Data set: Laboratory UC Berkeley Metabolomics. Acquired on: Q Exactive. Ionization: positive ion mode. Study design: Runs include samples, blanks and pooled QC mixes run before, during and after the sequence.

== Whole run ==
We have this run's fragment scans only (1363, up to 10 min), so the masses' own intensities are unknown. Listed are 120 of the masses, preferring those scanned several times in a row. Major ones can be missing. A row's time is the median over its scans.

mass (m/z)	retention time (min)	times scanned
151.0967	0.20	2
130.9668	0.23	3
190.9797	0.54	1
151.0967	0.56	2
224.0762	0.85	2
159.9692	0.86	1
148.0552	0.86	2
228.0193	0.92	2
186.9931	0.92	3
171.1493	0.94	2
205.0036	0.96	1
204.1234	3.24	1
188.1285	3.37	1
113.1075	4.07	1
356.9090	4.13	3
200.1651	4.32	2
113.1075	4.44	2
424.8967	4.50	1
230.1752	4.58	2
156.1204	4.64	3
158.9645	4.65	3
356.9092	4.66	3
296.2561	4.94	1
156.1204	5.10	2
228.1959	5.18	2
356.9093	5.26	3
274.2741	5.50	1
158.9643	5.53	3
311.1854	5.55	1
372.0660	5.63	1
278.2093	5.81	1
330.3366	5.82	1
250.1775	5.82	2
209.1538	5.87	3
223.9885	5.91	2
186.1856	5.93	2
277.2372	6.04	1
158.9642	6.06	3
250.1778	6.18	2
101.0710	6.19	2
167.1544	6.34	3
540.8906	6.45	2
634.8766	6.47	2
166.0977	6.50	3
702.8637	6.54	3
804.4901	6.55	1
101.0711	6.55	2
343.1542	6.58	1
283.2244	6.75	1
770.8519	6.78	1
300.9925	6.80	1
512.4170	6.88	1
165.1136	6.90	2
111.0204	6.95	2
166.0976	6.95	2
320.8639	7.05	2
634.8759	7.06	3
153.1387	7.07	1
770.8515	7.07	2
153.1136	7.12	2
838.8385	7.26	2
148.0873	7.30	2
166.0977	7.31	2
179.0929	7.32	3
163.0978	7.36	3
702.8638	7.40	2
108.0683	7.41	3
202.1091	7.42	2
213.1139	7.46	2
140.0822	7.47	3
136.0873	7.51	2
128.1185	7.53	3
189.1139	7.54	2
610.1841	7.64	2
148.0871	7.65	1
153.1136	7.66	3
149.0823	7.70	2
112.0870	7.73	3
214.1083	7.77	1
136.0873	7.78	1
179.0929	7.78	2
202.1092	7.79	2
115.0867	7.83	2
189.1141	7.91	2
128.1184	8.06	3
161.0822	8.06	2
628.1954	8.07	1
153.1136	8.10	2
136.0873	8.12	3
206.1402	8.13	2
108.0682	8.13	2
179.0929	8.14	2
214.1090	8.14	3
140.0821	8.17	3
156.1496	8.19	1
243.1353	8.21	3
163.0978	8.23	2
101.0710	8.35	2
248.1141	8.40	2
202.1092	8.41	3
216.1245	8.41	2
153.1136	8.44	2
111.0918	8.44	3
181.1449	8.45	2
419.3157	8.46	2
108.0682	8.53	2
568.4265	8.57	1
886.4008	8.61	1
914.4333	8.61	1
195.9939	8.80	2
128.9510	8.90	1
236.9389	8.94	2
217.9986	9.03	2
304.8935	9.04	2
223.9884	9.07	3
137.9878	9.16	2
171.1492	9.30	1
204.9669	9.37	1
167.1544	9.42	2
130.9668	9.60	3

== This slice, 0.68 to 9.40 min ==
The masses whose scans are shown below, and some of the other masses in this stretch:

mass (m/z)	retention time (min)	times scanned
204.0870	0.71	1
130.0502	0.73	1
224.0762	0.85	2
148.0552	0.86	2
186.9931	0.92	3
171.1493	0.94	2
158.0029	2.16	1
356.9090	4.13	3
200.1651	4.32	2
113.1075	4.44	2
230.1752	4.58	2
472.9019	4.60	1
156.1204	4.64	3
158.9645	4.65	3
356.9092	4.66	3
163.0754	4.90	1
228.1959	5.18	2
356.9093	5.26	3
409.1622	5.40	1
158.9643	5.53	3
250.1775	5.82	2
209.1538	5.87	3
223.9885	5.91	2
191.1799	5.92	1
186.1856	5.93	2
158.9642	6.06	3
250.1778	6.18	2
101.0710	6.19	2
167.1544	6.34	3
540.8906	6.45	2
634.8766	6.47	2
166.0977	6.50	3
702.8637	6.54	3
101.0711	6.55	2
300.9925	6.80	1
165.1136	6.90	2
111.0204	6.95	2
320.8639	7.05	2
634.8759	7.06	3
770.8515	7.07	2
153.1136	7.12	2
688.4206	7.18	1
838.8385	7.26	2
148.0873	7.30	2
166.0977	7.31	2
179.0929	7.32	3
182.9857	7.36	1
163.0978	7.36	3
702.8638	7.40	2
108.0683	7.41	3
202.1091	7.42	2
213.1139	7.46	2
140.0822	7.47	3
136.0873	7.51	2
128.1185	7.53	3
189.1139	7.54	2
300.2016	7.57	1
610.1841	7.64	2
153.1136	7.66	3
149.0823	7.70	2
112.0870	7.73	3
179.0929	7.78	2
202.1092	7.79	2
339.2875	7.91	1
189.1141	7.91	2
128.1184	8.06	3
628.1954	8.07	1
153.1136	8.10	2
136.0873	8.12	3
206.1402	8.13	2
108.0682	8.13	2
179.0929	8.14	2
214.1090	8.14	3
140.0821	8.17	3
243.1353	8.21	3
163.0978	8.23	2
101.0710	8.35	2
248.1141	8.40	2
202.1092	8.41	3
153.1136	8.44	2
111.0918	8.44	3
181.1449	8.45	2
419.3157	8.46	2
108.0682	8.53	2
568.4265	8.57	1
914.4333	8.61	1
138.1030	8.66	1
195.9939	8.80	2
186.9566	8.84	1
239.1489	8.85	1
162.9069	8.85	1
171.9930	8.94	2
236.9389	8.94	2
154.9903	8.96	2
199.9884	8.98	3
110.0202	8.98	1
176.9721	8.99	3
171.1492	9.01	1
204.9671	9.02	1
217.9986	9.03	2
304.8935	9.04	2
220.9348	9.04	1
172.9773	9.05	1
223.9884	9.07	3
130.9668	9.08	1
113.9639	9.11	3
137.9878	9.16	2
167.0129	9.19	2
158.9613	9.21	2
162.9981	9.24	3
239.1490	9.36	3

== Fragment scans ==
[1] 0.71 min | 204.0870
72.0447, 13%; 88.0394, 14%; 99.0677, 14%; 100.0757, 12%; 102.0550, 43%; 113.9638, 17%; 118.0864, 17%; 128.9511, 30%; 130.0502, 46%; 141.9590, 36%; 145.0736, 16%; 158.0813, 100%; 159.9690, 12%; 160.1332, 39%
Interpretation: Best ion formula, uncertain: C8H14NO5+. Confidence 0.83. Class: Carboxylic acids and derivatives.
Peak formulas, by exact mass:
  72.0447: C3H6NO+
  88.0394: C3H6NO2+
  100.0757: C5H10NO+
  102.0550: C4H8NO2+
  118.0864: C5H12NO2+ (loss of C3H2O3)
  130.0502: C5H8NO3+ (loss of C3H6O2)
  158.0813: C7H12NO3+ (loss of CH2O2)

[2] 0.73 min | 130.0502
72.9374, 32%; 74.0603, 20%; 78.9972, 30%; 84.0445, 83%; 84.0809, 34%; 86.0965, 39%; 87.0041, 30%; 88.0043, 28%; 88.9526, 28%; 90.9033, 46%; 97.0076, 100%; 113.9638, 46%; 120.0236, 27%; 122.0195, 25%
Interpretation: Ion formula C5H8NO3+; adduct and structure open. Some main peaks are unassigned, so the spectrum may be mixed.

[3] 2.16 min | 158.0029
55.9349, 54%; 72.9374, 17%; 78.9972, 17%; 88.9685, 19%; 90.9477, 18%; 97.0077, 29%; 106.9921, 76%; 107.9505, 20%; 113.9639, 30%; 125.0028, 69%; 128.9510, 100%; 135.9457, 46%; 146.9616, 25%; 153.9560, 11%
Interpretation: Likely inorganic or metal-containing ion. A better scan would help confirm this. Confidence 0.78.

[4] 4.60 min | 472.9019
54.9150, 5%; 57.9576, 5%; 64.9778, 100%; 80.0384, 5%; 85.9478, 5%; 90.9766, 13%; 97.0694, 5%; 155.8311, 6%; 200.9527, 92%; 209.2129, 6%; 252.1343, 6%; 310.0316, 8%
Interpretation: Likely inorganic or metal-containing ion. A better scan would help confirm this. Confidence 0.78.

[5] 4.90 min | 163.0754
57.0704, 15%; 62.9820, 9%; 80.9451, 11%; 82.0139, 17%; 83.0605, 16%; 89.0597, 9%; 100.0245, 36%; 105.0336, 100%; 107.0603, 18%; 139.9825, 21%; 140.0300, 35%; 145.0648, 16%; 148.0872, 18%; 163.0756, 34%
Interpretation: Ion formula C10H11O2+; adduct and structure open.

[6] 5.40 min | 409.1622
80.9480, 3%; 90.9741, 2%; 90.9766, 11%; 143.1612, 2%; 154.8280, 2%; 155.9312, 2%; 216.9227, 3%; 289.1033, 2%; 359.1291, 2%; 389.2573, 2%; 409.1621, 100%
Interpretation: Best ion formula, uncertain: C22H26NaO6+. A better scan would help confirm this.

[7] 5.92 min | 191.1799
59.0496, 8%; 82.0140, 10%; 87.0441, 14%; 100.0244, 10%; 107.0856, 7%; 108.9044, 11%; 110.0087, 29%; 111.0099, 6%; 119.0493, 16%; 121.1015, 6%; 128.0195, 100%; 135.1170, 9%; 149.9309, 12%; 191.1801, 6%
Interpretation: Ion formula C14H23+; adduct and structure open. A better scan would help confirm this. Some main peaks are unassigned, so the spectrum may be mixed.

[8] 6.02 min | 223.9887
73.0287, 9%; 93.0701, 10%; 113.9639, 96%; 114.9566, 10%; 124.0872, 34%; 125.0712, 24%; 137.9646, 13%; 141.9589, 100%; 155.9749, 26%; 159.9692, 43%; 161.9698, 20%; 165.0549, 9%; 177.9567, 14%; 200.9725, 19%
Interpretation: Likely inorganic or metal-containing ion. Confidence 0.80.

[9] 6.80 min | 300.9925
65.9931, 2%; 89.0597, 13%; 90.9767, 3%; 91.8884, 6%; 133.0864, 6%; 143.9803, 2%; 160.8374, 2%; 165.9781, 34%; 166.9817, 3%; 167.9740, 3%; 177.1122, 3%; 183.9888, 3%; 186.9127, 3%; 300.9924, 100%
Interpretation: Ion C14H9N2S3+, likely [M+H]+ of C14H8N2S3; structure open. Confidence 0.71.
Peak formulas, by exact mass:
  165.9781: C7H4NS2+
  300.9924: precursor

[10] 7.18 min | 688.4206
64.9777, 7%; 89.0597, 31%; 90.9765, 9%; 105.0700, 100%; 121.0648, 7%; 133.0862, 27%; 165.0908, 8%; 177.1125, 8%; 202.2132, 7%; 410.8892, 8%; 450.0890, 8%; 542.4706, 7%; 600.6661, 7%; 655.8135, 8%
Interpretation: Best ion formula, uncertain: C42H58NO7+. A better scan would help confirm this. Confidence 0.78.
Peak formulas, by exact mass:
  105.0700: C8H9+
  121.0648: C8H9O+
  165.0908: C10H13O2+

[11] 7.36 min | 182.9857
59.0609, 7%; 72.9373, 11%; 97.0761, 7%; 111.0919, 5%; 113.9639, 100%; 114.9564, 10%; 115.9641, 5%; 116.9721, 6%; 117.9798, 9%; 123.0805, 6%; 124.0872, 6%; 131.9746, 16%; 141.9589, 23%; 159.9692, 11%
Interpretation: Likely inorganic or metal-containing ion. Confidence 0.80.

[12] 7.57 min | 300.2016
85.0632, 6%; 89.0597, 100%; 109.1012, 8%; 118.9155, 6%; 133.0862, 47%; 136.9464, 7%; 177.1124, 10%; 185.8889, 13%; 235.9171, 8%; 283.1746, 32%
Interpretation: [M+NH4]+ of C12H26O7, probably Hexaethylene glycol, OCCOCCOCCOCCOCCOCCO. Confidence 0.79. Class: Organooxygen compounds.
Peak formulas, by exact mass:
  89.0597: C4H9O2+ (piece *CCOCCO)
  109.1012: C8H13+
  133.0862: C6H13O3+ (piece *CCOCCOCCO)
  283.1746: C12H27O7+ (loss of NH3)
Candidates for C12H26O7 [M+NH4]+, with the chance of each:
  Hexaethylene glycol, OCCOCCOCCOCCOCCOCCO, p=0.79
  other, p=0.21

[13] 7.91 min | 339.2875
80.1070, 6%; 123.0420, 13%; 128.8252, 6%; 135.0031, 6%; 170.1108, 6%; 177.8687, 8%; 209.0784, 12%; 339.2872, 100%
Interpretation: Tentatively the lipid MG O-16:0 (C19H40O3, [M+Na]+).

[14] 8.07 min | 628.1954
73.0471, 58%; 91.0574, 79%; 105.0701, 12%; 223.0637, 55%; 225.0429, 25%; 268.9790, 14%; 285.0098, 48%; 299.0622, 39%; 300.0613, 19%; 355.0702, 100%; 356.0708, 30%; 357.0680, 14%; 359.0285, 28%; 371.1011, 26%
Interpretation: Likely siloxane background ion. Confidence 0.95.

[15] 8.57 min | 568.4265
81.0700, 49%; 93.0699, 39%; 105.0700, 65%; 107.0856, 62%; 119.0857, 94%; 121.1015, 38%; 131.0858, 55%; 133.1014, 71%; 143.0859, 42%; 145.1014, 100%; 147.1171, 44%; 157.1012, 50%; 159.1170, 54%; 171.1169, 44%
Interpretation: Fragments with one fitting formula: 171.1169 C13H15+, 159.1170 C12H15+, 157.1012 C12H13+, 147.1171 C11H15+, 145.1014 C11H13+, 143.0859 C11H11+, 133.1014 C10H13+, 131.0858 C10H11+, 121.1015 C9H13+, 119.0857 C9H11+, 107.0856 C8H11+, 105.0700 C8H9+, 93.0699 C7H9+, 81.0700 C6H9+. Ranked ion formulas (unconfirmed): C38H54N3O+, score 0.29. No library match.

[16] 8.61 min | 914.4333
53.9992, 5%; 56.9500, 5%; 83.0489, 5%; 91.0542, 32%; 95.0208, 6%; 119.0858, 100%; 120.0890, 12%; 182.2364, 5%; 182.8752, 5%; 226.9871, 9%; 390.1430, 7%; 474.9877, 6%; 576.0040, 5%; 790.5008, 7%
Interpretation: Fragments with one fitting formula: 119.0858 C9H11+, 91.0542 C7H7+. Often a marker: 91.0542 (benzyl or tropylium); isomers are possible. No formula scored well. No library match.

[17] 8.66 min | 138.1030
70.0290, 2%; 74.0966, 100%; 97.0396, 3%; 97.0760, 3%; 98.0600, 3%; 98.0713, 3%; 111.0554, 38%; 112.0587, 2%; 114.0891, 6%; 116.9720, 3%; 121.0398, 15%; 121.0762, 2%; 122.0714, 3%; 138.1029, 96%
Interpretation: Ion formula C7H12N3+; adduct and structure open. A better scan would help confirm this.

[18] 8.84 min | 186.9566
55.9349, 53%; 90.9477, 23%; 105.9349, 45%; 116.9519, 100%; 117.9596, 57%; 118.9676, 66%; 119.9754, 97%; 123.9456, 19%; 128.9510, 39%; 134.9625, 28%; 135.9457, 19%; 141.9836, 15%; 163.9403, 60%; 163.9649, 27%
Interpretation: Likely inorganic or metal-containing ion. Confidence 0.80.

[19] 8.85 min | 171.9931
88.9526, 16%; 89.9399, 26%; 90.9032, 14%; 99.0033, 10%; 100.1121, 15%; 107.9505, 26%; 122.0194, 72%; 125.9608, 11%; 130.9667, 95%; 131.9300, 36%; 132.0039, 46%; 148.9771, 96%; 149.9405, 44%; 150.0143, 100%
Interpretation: Likely inorganic or metal-containing ion. Confidence 0.80.

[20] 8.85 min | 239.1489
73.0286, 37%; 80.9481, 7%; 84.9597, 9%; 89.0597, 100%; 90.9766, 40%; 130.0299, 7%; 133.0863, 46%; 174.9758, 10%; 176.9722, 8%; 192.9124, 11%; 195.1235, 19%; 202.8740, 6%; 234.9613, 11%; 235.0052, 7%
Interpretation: [M+H]+ of C10H22O6, probably pentaethylene glycol, OCCOCCOCCOCCOCCO. Confidence 0.84. Class: Organooxygen compounds. A better scan would help confirm this.
Peak formulas, by exact mass:
  73.0286: C3H5O2+
  89.0597: C4H9O2+ (piece *CCOCCO)
  133.0863: C6H13O3+ (piece *CCOCCOCCO)
  195.1235: C8H19O5+ (loss of C2H4O)
Candidates for C10H22O6 [M+H]+, with the chance of each:
  pentaethylene glycol, OCCOCCOCCOCCOCCO, p=0.84
  other, p=0.16

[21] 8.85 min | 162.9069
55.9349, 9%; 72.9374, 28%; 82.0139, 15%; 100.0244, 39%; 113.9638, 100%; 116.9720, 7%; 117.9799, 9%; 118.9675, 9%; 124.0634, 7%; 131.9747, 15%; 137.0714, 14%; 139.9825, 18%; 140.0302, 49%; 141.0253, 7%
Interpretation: Likely inorganic or metal-containing ion. Confidence 0.80.

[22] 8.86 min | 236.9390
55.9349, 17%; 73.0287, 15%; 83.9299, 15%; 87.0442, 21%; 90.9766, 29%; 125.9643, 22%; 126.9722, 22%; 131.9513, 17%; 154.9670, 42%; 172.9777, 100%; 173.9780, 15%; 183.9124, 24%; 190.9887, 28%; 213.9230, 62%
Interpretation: Likely inorganic or metal-containing ion. Confidence 0.80.

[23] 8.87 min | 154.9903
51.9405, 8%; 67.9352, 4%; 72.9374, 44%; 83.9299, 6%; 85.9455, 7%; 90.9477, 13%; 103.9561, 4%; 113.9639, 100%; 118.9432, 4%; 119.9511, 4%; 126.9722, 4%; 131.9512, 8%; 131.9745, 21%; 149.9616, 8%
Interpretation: Likely inorganic or metal-containing ion. Confidence 0.80.

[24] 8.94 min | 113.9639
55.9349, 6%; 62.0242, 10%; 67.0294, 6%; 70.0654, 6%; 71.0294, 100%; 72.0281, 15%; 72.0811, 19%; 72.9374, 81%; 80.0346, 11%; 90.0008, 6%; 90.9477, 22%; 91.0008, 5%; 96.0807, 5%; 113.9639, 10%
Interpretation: No formula scored well. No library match.

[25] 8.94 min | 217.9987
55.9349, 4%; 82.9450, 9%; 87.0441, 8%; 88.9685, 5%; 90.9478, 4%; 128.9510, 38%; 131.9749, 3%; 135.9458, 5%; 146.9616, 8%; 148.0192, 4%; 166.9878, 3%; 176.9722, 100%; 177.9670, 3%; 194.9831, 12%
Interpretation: Likely inorganic or metal-containing ion. Confidence 0.80.

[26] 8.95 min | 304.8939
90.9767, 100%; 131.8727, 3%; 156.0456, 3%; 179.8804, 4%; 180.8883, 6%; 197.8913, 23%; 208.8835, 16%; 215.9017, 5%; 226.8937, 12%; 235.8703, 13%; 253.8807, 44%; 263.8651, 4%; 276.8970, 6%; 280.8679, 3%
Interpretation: Likely inorganic or metal-containing ion. Confidence 0.80.

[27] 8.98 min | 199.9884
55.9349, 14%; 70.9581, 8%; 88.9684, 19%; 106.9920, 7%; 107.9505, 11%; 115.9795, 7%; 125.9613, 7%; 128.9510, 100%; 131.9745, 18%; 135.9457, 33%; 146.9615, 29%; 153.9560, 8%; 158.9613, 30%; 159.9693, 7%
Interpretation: Likely inorganic or metal-containing ion. Confidence 0.80.

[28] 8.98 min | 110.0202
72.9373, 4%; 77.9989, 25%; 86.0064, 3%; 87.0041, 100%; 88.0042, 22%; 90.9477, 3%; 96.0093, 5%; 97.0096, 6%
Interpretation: Likely inorganic or metal-containing ion. Confidence 0.91.

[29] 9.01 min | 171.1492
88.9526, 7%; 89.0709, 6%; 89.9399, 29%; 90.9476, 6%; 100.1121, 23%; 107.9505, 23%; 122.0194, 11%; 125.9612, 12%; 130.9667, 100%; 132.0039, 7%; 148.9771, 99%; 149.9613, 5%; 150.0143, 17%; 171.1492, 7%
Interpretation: Best ion formula, uncertain: C9H19N2O+. Some main peaks are unassigned, so the spectrum may be mixed.

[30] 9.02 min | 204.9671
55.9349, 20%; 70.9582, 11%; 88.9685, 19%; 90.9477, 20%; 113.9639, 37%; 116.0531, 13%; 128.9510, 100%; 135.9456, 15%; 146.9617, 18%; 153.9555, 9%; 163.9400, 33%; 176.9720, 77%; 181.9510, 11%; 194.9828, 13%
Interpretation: Likely inorganic or metal-containing ion. Confidence 0.80.

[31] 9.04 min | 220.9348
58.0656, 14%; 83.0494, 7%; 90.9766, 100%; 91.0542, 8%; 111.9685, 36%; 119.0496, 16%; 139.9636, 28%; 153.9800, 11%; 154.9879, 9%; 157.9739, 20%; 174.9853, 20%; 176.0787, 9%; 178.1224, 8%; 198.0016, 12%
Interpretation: Likely inorganic or metal-containing ion. Confidence 0.80.

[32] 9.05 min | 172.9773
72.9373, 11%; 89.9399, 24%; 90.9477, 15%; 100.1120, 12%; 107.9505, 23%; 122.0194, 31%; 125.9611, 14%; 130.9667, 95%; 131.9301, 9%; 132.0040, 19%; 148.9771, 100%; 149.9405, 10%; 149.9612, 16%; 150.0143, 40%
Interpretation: Likely inorganic or metal-containing ion. Confidence 0.80.

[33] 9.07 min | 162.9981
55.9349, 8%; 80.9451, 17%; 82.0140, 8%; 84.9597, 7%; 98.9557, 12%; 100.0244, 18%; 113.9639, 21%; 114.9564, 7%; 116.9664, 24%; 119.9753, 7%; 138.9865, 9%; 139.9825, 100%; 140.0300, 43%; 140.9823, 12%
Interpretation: Likely inorganic or metal-containing ion. Confidence 0.80.

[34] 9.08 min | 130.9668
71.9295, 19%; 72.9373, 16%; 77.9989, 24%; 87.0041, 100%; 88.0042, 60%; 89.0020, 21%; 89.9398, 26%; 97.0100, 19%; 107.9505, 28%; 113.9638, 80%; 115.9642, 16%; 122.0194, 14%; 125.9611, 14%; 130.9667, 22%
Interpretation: Probably not a sample metabolite as such: iron adduct ion, FeC2H5NO2+. A better scan would help confirm this. Confidence 0.95.

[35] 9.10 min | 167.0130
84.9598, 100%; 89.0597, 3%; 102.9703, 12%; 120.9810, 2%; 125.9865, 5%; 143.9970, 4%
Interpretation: Likely inorganic or metal-containing ion. Confidence 0.80.

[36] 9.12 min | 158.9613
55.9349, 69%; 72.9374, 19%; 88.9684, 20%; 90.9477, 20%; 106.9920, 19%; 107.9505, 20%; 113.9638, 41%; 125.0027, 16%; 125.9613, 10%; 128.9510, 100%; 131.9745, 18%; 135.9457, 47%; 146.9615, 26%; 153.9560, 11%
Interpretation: Likely salt cluster ion. Confidence 0.80.

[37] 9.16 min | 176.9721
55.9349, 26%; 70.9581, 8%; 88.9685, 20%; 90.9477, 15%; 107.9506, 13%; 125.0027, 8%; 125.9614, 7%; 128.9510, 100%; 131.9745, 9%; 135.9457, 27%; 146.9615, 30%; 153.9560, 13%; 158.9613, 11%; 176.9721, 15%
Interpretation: Likely inorganic or metal-containing ion. Confidence 0.80.

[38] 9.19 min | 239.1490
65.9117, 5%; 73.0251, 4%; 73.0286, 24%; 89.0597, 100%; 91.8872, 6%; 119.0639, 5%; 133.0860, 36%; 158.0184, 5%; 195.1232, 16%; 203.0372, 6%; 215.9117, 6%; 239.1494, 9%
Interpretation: [M+H]+ of C10H22O6; probably pentaethylene glycol, OCCOCCOCCOCCOCCO or a near isomer. Confidence 0.87. Class: Organooxygen compounds.
Peak formulas, by exact mass:
  73.0286: C3H5O2+
  89.0597: C4H9O2+
  133.0860: C6H13O3+
  195.1232: C8H19O5+ (loss of C2H4O)
  239.1494: precursor
Candidates for C10H22O6 [M+H]+, with the chance of each:
  pentaethylene glycol, OCCOCCOCCOCCOCCO, p=0.43
  other, p=0.57

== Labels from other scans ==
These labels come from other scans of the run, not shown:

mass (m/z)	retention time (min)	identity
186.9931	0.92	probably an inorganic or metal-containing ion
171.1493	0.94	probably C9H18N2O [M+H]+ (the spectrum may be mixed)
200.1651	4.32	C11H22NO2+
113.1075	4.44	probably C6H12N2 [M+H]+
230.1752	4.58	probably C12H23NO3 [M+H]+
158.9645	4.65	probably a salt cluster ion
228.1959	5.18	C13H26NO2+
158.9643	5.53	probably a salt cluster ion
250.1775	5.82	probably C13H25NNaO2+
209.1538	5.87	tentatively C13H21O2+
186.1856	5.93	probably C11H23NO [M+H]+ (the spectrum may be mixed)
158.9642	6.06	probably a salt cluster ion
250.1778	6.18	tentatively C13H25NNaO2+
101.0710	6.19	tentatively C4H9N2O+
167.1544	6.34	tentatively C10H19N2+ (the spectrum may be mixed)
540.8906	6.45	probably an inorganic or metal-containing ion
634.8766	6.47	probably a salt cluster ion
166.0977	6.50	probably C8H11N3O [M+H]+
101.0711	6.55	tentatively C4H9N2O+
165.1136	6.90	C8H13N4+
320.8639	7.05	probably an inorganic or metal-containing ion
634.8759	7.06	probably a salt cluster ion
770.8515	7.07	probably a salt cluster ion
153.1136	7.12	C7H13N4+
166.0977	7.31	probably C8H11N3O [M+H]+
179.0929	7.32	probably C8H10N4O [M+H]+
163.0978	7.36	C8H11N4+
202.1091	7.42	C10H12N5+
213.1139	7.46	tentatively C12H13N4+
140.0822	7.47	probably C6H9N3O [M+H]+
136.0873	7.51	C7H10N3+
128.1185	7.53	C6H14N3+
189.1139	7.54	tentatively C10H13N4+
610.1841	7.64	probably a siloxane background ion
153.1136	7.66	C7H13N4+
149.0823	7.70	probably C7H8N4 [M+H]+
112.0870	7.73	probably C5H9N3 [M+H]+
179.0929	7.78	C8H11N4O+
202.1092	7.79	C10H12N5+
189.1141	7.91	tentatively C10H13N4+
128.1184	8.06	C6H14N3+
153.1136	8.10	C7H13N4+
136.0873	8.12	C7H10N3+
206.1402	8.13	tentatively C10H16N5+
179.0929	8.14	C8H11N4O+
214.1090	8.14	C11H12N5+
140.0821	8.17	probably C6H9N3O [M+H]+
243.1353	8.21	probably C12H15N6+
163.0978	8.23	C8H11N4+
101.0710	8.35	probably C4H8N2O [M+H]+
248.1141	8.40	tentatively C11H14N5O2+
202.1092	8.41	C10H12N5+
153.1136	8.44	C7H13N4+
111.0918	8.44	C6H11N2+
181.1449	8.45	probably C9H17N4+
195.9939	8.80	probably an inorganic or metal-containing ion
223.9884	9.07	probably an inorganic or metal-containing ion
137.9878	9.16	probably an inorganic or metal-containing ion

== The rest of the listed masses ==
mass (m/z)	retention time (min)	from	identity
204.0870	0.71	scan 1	tentatively C8H14NO5+
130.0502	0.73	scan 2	probably C5H8NO3+ (the spectrum may be mixed)
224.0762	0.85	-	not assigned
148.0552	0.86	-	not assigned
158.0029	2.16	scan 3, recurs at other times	probably an inorganic or metal-containing ion (perhaps background, or a peak's tail)
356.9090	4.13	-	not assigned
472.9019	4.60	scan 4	probably an inorganic or metal-containing ion
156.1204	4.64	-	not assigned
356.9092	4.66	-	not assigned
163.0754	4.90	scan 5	probably C10H11O2+
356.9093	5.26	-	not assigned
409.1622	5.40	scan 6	tentatively C22H26NaO6+
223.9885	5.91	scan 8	probably an inorganic or metal-containing ion
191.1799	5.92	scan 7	probably C14H23+ (the spectrum may be mixed)
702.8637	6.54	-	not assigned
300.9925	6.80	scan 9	probably C14H8N2S3 [M+H]+
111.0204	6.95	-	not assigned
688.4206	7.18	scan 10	tentatively C42H58NO7+
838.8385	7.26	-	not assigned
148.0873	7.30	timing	probably [M+H-H2O]+ of the molecule that gives 166.0977 (C8H11N3O)
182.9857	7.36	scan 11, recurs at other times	probably an inorganic or metal-containing ion (perhaps background, or a peak's tail)
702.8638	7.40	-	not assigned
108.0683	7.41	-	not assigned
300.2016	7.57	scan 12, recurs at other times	likely Hexaethylene glycol, C12H26O7 [M+NH4]+, usually a lab contaminant (perhaps background, or a peak's tail)
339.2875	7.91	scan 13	tentatively MG O-16:0, C19H40O3 [M+Na]+
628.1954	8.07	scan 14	probably a siloxane background ion
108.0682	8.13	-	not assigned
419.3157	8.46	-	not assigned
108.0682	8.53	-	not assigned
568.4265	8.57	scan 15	not assigned
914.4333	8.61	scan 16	not assigned
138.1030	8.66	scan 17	probably C7H12N3+
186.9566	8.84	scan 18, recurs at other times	probably an inorganic or metal-containing ion (perhaps background, or a peak's tail)
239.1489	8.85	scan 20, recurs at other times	likely pentaethylene glycol, C10H22O6 [M+H]+, usually a lab contaminant (perhaps background, or a peak's tail)
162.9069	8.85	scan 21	probably an inorganic or metal-containing ion
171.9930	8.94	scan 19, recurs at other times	probably an inorganic or metal-containing ion (perhaps background, or a peak's tail)
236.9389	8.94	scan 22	probably an inorganic or metal-containing ion
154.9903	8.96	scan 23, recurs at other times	probably an inorganic or metal-containing ion (perhaps background, or a peak's tail)
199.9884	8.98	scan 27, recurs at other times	probably an inorganic or metal-containing ion (perhaps background, or a peak's tail)
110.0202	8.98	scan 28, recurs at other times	probably an inorganic or metal-containing ion (perhaps background, or a peak's tail)
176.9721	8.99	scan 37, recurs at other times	probably an inorganic or metal-containing ion (perhaps background, or a peak's tail)
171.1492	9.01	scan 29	tentatively C9H19N2O+ (the spectrum may be mixed)
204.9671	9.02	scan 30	probably an inorganic or metal-containing ion
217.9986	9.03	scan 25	probably an inorganic or metal-containing ion
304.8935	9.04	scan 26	probably an inorganic or metal-containing ion
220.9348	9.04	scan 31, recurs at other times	probably an inorganic or metal-containing ion (perhaps background, or a peak's tail)
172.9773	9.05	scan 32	probably an inorganic or metal-containing ion
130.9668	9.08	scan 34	probably an iron adduct ion
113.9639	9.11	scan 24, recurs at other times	not assigned (perhaps background, or a peak's tail)
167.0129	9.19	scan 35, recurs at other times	probably an inorganic or metal-containing ion (perhaps background, or a peak's tail)
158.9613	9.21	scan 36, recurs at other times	probably a salt cluster ion (perhaps background, or a peak's tail)
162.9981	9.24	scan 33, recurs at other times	probably an inorganic or metal-containing ion (perhaps background, or a peak's tail)
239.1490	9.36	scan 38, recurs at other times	likely pentaethylene glycol or an isomer, C10H22O6 [M+H]+, usually a lab contaminant (perhaps background, or a peak's tail)

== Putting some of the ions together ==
- At 7.31 min, 2 masses probably come from one molecule, C8H11N3O: 166.0977 [M+H]+ and 148.0873 [M+H-H2O]+.